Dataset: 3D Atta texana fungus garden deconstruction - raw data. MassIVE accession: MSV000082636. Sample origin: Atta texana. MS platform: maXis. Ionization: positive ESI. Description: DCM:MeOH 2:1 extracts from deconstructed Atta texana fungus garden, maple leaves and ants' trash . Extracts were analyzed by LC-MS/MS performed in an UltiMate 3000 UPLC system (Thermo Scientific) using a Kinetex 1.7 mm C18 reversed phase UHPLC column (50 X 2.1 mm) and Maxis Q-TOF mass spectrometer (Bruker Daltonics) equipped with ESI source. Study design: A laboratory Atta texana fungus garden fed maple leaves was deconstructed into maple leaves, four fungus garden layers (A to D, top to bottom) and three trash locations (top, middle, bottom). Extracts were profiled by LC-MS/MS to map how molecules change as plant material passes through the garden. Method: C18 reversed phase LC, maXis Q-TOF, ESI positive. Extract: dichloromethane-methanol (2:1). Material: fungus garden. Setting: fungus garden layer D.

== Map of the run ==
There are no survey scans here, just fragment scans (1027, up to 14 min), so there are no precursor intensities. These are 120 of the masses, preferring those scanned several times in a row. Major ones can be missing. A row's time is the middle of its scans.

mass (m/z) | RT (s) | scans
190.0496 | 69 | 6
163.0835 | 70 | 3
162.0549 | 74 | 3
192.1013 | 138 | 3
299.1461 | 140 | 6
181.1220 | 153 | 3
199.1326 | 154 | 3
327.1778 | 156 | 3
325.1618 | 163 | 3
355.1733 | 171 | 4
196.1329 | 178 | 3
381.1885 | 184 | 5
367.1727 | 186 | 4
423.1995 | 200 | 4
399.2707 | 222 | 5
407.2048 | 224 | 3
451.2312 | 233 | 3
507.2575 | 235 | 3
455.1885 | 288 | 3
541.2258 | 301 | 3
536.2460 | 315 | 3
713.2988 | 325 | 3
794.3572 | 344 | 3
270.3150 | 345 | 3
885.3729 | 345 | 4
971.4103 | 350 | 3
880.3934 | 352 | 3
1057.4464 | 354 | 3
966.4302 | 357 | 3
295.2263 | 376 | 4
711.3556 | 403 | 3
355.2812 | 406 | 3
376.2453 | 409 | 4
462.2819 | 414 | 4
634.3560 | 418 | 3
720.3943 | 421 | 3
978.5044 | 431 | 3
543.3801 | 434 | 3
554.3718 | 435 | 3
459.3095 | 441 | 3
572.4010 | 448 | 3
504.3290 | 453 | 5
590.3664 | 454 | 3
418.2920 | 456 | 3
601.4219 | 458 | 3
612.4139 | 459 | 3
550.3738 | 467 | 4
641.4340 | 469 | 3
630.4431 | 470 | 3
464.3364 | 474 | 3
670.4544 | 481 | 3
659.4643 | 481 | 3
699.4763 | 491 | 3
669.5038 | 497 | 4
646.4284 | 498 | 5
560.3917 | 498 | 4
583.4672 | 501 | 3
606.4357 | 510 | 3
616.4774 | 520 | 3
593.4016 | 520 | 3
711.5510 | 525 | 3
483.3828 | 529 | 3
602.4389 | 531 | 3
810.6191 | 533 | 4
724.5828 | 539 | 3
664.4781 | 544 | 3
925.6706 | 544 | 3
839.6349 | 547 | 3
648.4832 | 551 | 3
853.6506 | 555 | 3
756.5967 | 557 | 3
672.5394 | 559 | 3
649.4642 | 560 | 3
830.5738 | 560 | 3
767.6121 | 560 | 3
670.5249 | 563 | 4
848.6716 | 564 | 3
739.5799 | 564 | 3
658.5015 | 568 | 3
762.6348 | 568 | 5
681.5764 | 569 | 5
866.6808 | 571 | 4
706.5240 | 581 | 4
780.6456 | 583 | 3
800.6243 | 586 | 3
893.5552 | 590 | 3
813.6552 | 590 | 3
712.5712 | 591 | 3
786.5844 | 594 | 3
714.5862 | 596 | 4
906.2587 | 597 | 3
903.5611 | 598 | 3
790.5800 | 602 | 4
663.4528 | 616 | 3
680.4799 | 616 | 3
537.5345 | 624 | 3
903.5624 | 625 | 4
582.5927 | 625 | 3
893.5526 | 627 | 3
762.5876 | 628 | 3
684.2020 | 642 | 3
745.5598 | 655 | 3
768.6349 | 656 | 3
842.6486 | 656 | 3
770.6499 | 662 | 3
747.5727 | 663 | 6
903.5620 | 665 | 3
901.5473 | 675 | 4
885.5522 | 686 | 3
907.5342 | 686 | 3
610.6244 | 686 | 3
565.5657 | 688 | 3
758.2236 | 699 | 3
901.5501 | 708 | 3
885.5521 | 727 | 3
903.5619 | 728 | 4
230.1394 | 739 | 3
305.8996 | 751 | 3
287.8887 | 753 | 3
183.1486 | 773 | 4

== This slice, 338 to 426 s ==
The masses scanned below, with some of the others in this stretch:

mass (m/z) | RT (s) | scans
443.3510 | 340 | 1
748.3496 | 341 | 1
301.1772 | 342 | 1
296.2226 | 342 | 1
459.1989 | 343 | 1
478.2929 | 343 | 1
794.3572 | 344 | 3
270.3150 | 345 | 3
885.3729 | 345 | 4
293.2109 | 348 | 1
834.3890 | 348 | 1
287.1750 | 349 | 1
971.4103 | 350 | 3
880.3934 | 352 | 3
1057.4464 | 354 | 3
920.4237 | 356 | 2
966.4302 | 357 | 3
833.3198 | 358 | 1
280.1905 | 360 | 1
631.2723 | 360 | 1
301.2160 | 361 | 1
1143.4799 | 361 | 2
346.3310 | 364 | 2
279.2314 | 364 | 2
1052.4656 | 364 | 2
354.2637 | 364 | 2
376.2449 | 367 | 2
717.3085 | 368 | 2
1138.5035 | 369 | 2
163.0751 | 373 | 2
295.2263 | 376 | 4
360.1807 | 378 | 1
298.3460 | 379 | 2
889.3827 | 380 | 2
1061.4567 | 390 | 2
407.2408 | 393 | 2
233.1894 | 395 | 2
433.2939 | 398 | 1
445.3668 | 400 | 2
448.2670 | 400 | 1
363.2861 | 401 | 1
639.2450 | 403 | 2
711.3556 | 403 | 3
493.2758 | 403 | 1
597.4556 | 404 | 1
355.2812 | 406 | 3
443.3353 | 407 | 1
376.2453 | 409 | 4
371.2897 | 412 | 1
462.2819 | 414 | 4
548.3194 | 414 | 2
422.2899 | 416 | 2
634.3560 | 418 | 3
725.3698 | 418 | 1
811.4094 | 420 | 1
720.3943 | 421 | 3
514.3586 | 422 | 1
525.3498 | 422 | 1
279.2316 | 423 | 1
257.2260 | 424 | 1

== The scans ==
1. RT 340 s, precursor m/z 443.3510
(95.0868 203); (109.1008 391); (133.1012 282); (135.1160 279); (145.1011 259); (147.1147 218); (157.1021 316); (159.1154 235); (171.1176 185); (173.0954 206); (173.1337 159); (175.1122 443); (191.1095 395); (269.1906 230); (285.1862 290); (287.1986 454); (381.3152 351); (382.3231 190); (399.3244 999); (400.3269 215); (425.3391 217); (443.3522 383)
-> Ion formula C29H47O3+; adduct and structure open. Confidence 1.00.
Annotated peaks:
m/z 109.1008 C8H13+
m/z 133.1012 C10H13+
m/z 135.1160 C10H15+
m/z 145.1011 C11H13+
m/z 171.1176 C13H15+
m/z 173.0954 C12H13O+
m/z 175.1122 C12H15O+
m/z 269.1906 C19H25O+
m/z 381.3152 C27H41O+ (loss of C2H6O2)
m/z 382.3231 C27H42O+•
m/z 399.3244 C27H43O2+ (loss of C2H4O)
m/z 425.3391 C29H45O2+ (loss of H2O)
m/z 443.3522 C29H47O3+ (precursor)

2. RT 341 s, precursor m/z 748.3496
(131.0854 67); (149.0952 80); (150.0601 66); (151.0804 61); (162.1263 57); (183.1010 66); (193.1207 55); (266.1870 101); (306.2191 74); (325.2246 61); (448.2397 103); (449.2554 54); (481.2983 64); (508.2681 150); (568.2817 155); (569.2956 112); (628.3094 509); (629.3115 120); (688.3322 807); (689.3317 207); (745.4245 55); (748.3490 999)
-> Best ion formula, uncertain: C36H55NNaO14+. Confidence 0.60.
Annotated peaks:
m/z 131.0854 C10H11+
m/z 149.0952 C10H13O+
m/z 183.1010 C10H15O3+
m/z 193.1207 C10H18NaO2+
m/z 266.1870 C17H25NNa+
m/z 306.2191 C20H29NNa+
m/z 448.2397 C17H38NO12+
m/z 449.2554 C25H37O7+
m/z 481.2983 C23H45O10+
m/z 508.2681 C28H39NNaO6+
m/z 748.3490 C36H55NNaO14+ (precursor)

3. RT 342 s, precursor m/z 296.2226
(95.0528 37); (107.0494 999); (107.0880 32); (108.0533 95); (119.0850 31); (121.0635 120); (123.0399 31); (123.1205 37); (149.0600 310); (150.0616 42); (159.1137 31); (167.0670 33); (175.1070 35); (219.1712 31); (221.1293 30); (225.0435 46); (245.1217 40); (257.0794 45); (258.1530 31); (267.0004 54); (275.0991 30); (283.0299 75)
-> Best ion formula, uncertain: C17H30NO3+. Confidence 0.82.
Annotated peaks:
m/z 107.0494 C7H7O+
m/z 149.0600 C9H9O2+

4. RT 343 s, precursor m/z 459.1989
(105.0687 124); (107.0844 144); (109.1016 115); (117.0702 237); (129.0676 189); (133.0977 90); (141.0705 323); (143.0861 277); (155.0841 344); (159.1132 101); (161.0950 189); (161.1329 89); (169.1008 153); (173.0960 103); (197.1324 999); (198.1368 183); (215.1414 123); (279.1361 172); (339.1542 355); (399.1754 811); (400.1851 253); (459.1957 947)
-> C23H32NaO8+; most likely C23H32O8 as [M+Na]+. No structure assigned. Confidence 0.90.
Annotated peaks:
m/z 109.1016 C8H13+
m/z 117.0702 C9H9+
m/z 141.0705 C11H9+
m/z 143.0861 C11H11+
m/z 161.0950 C11H13O+
m/z 161.1329 C12H17+
m/z 169.1008 C13H13+
m/z 173.0960 C12H13O+
m/z 197.1324 C15H17+
m/z 215.1414 C13H20NaO+
m/z 279.1361 C17H20NaO2+
m/z 399.1754 C21H28NaO6+ (loss of C2H4O2)
m/z 400.1851 C21H29NaO6+•
m/z 459.1957 C23H32NaO8+ (precursor)

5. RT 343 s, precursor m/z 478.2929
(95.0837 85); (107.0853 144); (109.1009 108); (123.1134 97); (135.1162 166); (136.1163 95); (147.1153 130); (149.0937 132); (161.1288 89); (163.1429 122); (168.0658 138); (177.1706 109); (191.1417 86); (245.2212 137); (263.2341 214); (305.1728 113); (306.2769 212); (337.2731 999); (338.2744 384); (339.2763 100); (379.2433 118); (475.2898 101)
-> Level 3: LPE 18:2 | C23H44NO7P | [M+H]+. The chain is known only by its carbons and double bonds.
Annotated peaks:
m/z 107.0853 C8H11+
m/z 109.1009 C8H13+
m/z 135.1162 C10H15+
m/z 168.0658 C8H10NO3+
m/z 337.2731 C21H37O3+

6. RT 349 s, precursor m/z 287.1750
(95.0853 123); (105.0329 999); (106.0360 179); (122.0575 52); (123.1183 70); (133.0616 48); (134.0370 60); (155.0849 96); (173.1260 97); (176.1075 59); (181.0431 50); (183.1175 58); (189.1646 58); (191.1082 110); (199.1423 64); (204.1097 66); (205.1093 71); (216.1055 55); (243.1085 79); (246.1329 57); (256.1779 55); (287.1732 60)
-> C17H23N2O2+; most likely C17H22N2O2 as [M+H]+. No structure assigned. Confidence 0.87.
Annotated peaks:
m/z 95.0853 C7H11+
m/z 105.0329 C7H5O+
m/z 155.0849 C12H11+
m/z 176.1075 C11H14NO+
m/z 183.1175 C14H15+
m/z 189.1646 C14H21+ (loss of C3H2N2O2)
m/z 287.1732 C17H23N2O2+ (precursor)

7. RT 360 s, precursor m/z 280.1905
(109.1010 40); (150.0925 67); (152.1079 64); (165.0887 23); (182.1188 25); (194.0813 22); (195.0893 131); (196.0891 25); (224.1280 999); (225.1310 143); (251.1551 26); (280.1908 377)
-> C16H26NO3+; most likely C16H25NO3 as [M+H]+. No structure assigned. This scan alone may not settle the call. Confidence 0.91.
Annotated peaks:
m/z 195.0893 C10H13NO3+•
m/z 224.1280 C12H18NO3+ (loss of C4H8)
m/z 280.1908 C16H26NO3+ (precursor)
Structure candidates for C16H25NO3 [M+H]+, most likely first:
Axomadol, COc1cccc(C2(O)CC(O)CCC2CN(C)C)c1: 0.38
other: 0.62

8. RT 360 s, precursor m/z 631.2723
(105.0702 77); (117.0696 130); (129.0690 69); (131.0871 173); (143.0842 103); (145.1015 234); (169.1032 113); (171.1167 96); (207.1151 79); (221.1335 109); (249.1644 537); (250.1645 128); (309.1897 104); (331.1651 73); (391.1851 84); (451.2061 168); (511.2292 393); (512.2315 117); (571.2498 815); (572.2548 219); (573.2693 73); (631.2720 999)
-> C31H44NaO12+; most likely C31H44O12 as [M+Na]+. No structure assigned. Confidence 0.93.
Annotated peaks:
m/z 105.0702 C8H9+
m/z 117.0696 C9H9+
m/z 129.0690 C10H9+
m/z 145.1015 C11H13+
m/z 171.1167 C13H15+
m/z 249.1644 C19H21+
m/z 309.1897 C14H29O7+
m/z 331.1651 C21H24NaO2+
m/z 511.2292 C27H36NaO8+
m/z 571.2498 C29H40NaO10+ (loss of C2H4O2)
m/z 631.2720 C31H44NaO12+ (precursor)

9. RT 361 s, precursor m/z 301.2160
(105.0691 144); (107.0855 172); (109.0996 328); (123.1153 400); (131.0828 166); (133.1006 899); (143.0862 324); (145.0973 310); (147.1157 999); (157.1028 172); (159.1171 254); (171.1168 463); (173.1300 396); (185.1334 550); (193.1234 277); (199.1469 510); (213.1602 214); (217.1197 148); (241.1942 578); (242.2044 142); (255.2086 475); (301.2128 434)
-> Ion formula C20H29O2+; adduct and structure open.

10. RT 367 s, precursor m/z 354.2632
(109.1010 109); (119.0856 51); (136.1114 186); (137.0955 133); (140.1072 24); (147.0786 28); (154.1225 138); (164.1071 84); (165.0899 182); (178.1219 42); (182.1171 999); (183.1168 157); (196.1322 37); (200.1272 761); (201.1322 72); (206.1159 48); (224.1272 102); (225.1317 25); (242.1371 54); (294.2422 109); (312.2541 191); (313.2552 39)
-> Ion formula C20H36NO4+; adduct and structure open. Confidence 1.00.
Annotated peaks:
m/z 109.1010 C8H13+
m/z 119.0856 C9H11+
m/z 136.1114 C9H14N+
m/z 137.0955 C9H13O+
m/z 154.1225 C9H16NO+
m/z 164.1071 C10H14NO+
m/z 165.0899 C10H13O2+
m/z 178.1219 C11H16NO+
m/z 182.1171 C10H16NO2+
m/z 183.1168 C14H15+
m/z 200.1272 C10H18NO3+
m/z 224.1272 C12H18NO3+
m/z 294.2422 C18H32NO2+ (loss of C2H4O2)
m/z 312.2541 C18H34NO3+ (loss of C2H2O)

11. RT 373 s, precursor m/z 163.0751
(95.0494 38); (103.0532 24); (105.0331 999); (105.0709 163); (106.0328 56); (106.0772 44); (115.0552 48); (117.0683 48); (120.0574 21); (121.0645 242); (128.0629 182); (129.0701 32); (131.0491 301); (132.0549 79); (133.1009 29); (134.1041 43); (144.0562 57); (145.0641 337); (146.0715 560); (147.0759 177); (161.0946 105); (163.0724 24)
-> Ion formula C10H11O2+; adduct and structure open. Confidence 1.00.
Annotated peaks:
m/z 105.0331 C7H5O+ (loss of C3H6O)
m/z 121.0645 C8H9O+ (loss of C2H2O)
m/z 128.0629 C10H8+•
m/z 131.0491 C9H7O+ (loss of CH4O)
m/z 145.0641 C10H9O+ (loss of H2O)
m/z 146.0715 C10H10O+•

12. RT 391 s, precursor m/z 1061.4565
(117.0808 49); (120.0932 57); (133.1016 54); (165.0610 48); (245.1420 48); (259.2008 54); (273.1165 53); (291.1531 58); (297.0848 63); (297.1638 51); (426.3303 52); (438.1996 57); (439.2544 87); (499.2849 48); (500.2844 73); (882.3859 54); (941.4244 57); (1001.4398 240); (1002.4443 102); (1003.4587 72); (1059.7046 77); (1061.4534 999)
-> Neutral losses: C2H4O2 to 1001.4398. Fragments with one fitting formula: 133.1016 C10H13+. No confident formula. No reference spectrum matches.

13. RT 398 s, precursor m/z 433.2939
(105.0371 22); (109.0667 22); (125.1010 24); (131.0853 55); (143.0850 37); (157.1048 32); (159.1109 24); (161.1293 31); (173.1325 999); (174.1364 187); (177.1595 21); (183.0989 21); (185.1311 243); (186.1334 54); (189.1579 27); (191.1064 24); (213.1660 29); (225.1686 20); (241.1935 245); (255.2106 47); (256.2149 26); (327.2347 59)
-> Best ion formula, uncertain: C26H41O5+. Confidence 0.84.
Annotated peaks:
m/z 131.0853 C10H11+
m/z 173.1325 C13H17+
m/z 255.2106 C19H27+
Structure candidates for C26H40O5 [M+H]+, most likely first:
CC(C)c1ccc2c(c1)CCC1C(C)(C(=O)OCCOCCOCCO)CCCC21C: 0.14
Simvastatin 4'-Methyl Ether, CCC(C)(C)C(=O)OC1CC(C)C=C2C=CC(C)C(CCC3CC(OC)CC(=O)O3)C21: 0.10
CCC(C)(C)C(=O)OC1CC(C)C=C2C=CC(C)C(CCC3CC(O)C(C)C(=O)O3)C21: 0.07
other: 0.69

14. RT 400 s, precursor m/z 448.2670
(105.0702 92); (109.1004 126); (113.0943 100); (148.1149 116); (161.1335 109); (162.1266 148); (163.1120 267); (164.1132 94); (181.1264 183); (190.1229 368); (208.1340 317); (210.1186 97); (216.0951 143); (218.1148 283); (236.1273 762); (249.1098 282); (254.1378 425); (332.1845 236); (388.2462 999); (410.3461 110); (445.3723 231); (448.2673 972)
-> Best ion formula, uncertain: C23H39NNaO6+. This scan alone may not settle the call. Confidence 0.77.
Annotated peaks:
m/z 105.0702 C8H9+
m/z 109.1004 C8H13+
m/z 162.1266 C11H16N+
m/z 163.1120 C11H15O+
m/z 190.1229 C12H16NO+
m/z 208.1340 C12H18NO2+
m/z 218.1148 C11H17NNaO2+
m/z 236.1273 C13H18NO3+
m/z 249.1098 C12H18NaO4+
m/z 254.1378 C13H20NO4+
m/z 332.1845 C17H27NNaO4+
m/z 388.2462 C21H35NNaO4+ (loss of C2H4O2)
m/z 448.2673 C23H39NNaO6+ (precursor)

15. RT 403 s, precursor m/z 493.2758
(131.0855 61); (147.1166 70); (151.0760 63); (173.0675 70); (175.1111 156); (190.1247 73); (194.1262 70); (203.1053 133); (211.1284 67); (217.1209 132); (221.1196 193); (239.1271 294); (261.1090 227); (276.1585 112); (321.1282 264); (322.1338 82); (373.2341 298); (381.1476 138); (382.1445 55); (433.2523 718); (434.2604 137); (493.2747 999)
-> Best ion formula, uncertain: C25H42NaO8+. This scan alone may not settle the call.

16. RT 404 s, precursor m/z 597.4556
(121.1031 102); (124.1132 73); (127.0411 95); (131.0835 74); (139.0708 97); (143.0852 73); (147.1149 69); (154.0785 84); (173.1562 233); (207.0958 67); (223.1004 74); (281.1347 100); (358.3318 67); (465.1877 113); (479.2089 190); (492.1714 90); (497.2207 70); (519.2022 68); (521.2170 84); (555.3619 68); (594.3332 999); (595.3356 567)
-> Fragments with one fitting formula: 143.0852 C11H11+. No confident formula. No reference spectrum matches.

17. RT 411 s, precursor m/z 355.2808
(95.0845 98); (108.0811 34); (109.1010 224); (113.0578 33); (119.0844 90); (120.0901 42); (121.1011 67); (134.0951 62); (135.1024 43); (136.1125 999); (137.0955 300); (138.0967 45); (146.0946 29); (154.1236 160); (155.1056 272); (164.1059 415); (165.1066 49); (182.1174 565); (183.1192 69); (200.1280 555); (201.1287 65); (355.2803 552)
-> Fragments with one fitting formula: 136.1125 C9H14N+, 121.1011 C9H13+, 109.1010 C8H13+. No confident formula. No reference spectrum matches.

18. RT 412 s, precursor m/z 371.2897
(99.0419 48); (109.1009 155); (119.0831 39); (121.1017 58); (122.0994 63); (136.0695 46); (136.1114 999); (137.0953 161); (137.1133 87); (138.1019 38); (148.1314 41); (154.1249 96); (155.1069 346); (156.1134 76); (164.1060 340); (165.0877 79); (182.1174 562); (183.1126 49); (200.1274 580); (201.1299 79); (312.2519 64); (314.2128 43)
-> C20H39N2O4+; most likely C20H35NO4 as [M+NH4]+. No structure assigned. Confidence 0.95. Class: Fatty Acyls.
Annotated peaks:
m/z 109.1009 C8H13+
m/z 121.1017 C9H13+
m/z 136.1114 C9H14N+
m/z 137.0953 C9H13O+
m/z 155.1069 C9H15O2+
m/z 164.1060 C10H14NO+
m/z 165.0877 C5H13N2O4+
m/z 182.1174 C10H16NO2+
m/z 183.1126 C9H15N2O2+
m/z 200.1274 C10H18NO3+
m/z 312.2519 C18H34NO3+ (loss of C2H5NO)

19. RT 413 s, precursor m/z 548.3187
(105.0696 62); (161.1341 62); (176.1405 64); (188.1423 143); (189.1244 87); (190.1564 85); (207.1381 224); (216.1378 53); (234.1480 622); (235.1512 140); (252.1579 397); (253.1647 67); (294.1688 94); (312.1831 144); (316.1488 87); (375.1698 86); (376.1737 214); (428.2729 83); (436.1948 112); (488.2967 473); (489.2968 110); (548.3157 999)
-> C28H47NNaO8+; most likely C28H47NO8 as [M+Na]+. No structure assigned. Confidence 0.96. Class: Carboxylic acids and derivatives.
Annotated peaks:
m/z 105.0696 C8H9+
m/z 176.1405 C10H19NNa+
m/z 188.1423 C13H18N+
m/z 189.1244 C11H18NaO+
m/z 190.1564 C11H21NNa+
m/z 207.1381 C13H19O2+
m/z 216.1378 C14H18NO+
m/z 234.1480 C14H20NO2+
m/z 253.1647 C11H25O6+
m/z 376.1737 C18H27NNaO6+
m/z 436.1948 C20H31NNaO8+
m/z 488.2967 C26H43NNaO6+ (loss of C2H4O2)
m/z 548.3157 C28H47NNaO8+ (precursor)

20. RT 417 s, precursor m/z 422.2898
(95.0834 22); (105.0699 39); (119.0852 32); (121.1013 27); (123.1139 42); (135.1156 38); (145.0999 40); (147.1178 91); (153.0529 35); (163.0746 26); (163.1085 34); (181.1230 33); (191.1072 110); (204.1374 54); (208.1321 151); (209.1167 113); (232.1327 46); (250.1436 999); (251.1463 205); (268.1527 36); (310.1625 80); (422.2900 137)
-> Best ion formula, uncertain: C24H40NO5+. This scan alone may not settle the call. Confidence 0.86.
Annotated peaks:
m/z 191.1072 C12H15O2+
m/z 204.1374 C13H18NO+
m/z 208.1321 C12H18NO2+
m/z 209.1167 C12H17O3+
m/z 232.1327 C14H18NO2+
m/z 250.1436 C14H20NO3+
m/z 422.2900 C24H40NO5+ (precursor)

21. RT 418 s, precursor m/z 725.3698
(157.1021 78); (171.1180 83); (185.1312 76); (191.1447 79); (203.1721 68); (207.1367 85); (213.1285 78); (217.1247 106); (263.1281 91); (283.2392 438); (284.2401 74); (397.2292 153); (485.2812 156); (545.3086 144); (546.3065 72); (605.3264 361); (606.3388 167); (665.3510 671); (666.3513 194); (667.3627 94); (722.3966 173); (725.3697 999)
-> Best ion formula, uncertain: C35H58NaO14+. This scan alone may not settle the call. Confidence 0.79.
Annotated peaks:
m/z 207.1367 C13H19O2+
m/z 263.1281 C15H19O4+
m/z 545.3086 C29H46NaO8+
m/z 605.3264 C31H50NaO10+
m/z 665.3510 C33H54NaO12+ (loss of C2H4O2)
m/z 667.3627 C33H56NaO12+ (loss of C2H2O2)
m/z 725.3697 C35H58NaO14+ (precursor)

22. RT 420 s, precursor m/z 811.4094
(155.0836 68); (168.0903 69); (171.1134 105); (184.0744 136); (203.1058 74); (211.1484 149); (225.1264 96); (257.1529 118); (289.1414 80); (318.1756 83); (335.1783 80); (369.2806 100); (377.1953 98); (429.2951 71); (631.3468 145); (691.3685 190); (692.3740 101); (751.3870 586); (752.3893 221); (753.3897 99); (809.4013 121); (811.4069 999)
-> Neutral losses: C2H4O2 to 751.3870, C6H12O6 to 631.3468. No confident formula. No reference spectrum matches.

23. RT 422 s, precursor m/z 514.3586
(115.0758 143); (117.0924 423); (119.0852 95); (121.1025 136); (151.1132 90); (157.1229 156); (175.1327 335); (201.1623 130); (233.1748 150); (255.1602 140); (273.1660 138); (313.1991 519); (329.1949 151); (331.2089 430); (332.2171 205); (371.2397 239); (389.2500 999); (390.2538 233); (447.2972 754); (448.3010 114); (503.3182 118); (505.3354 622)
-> Fragments with one fitting formula: 157.1229 C9H17O2+, 119.0852 C9H11+, 115.0758 C6H11O2+. No confident formula. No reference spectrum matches.

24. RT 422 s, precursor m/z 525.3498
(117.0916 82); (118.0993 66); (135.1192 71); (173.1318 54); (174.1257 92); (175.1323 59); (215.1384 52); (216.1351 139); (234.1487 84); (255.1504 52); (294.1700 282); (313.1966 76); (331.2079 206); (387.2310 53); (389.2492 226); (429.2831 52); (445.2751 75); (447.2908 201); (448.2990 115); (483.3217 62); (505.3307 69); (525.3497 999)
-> Fragments with one fitting formula: 173.1318 C13H17+, 117.0916 C6H13O2+. No confident formula. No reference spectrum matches.

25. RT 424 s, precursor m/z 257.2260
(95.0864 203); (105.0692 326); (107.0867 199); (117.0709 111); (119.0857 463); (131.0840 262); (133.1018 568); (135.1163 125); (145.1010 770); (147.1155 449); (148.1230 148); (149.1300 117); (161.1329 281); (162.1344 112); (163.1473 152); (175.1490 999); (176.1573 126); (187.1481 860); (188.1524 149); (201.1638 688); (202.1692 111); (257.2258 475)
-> Ion formula C19H29+; adduct and structure open. Confidence 0.99.
Annotated peaks:
m/z 95.0864 C7H11+
m/z 105.0692 C8H9+
m/z 119.0857 C9H11+
m/z 133.1018 C10H13+
m/z 135.1163 C10H15+
m/z 145.1010 C11H13+
m/z 161.1329 C12H17+ (loss of C7H12)
m/z 163.1473 C12H19+ (loss of C7H10)
m/z 187.1481 C14H19+ (loss of C5H10)
m/z 201.1638 C15H21+ (loss of C4H8)
m/z 257.2258 C19H29+ (precursor)

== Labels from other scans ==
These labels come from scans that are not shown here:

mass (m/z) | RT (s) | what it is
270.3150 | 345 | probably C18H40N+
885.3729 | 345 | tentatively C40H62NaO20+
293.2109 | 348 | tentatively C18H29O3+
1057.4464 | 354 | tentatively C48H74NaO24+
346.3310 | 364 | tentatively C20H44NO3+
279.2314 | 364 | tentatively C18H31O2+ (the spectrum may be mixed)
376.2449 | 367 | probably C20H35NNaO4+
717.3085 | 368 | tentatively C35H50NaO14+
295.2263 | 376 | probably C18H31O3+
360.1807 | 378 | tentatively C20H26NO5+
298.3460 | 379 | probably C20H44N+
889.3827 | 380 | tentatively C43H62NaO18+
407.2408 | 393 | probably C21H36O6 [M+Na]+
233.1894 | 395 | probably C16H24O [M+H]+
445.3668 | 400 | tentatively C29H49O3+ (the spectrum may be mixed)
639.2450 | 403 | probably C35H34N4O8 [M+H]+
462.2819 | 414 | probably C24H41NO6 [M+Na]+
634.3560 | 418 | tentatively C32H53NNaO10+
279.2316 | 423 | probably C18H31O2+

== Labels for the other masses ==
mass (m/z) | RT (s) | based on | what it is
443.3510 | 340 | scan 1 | C29H47O3+
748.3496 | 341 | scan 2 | tentatively C36H55NNaO14+
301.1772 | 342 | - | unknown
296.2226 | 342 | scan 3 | tentatively C17H30NO3+
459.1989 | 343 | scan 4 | probably C23H32O8 [M+Na]+
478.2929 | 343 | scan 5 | LPE 18:2, C23H44NO7P [M+H]+
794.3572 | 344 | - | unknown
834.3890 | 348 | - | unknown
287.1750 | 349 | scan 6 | probably C17H22N2O2 [M+H]+
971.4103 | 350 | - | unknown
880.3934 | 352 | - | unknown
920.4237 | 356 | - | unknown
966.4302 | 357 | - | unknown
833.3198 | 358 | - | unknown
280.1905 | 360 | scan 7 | probably C16H25NO3 [M+H]+
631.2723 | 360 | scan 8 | probably C31H44O12 [M+Na]+
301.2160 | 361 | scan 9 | probably C20H29O2+
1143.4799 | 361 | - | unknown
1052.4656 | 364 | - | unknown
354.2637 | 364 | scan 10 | C20H36NO4+
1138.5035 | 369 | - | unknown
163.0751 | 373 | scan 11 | C10H11O2+
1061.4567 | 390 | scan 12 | unknown
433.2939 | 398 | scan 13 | tentatively C26H41O5+
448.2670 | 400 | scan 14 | tentatively C23H39NNaO6+
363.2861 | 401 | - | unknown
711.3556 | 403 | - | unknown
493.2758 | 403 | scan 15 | tentatively C25H42NaO8+
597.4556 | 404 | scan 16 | unknown
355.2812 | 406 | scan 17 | unknown
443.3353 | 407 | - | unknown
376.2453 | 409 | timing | probably [M+Na]+ of the molecule that gives 371.2897 (C20H35NO4)
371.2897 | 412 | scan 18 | probably C20H35NO4 [M+NH4]+
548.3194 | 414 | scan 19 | probably C28H47NO8 [M+Na]+
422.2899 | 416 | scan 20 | tentatively C24H40NO5+
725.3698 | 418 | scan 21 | tentatively C35H58NaO14+
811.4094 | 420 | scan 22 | unknown
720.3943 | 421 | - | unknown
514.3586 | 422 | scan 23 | unknown
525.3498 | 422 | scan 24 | unknown
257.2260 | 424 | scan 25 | C19H29+

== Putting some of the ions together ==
- At 412 s, 2 masses probably come from one molecule, C20H35NO4: 371.2897 [M+NH4]+ and 376.2453 [M+Na]+.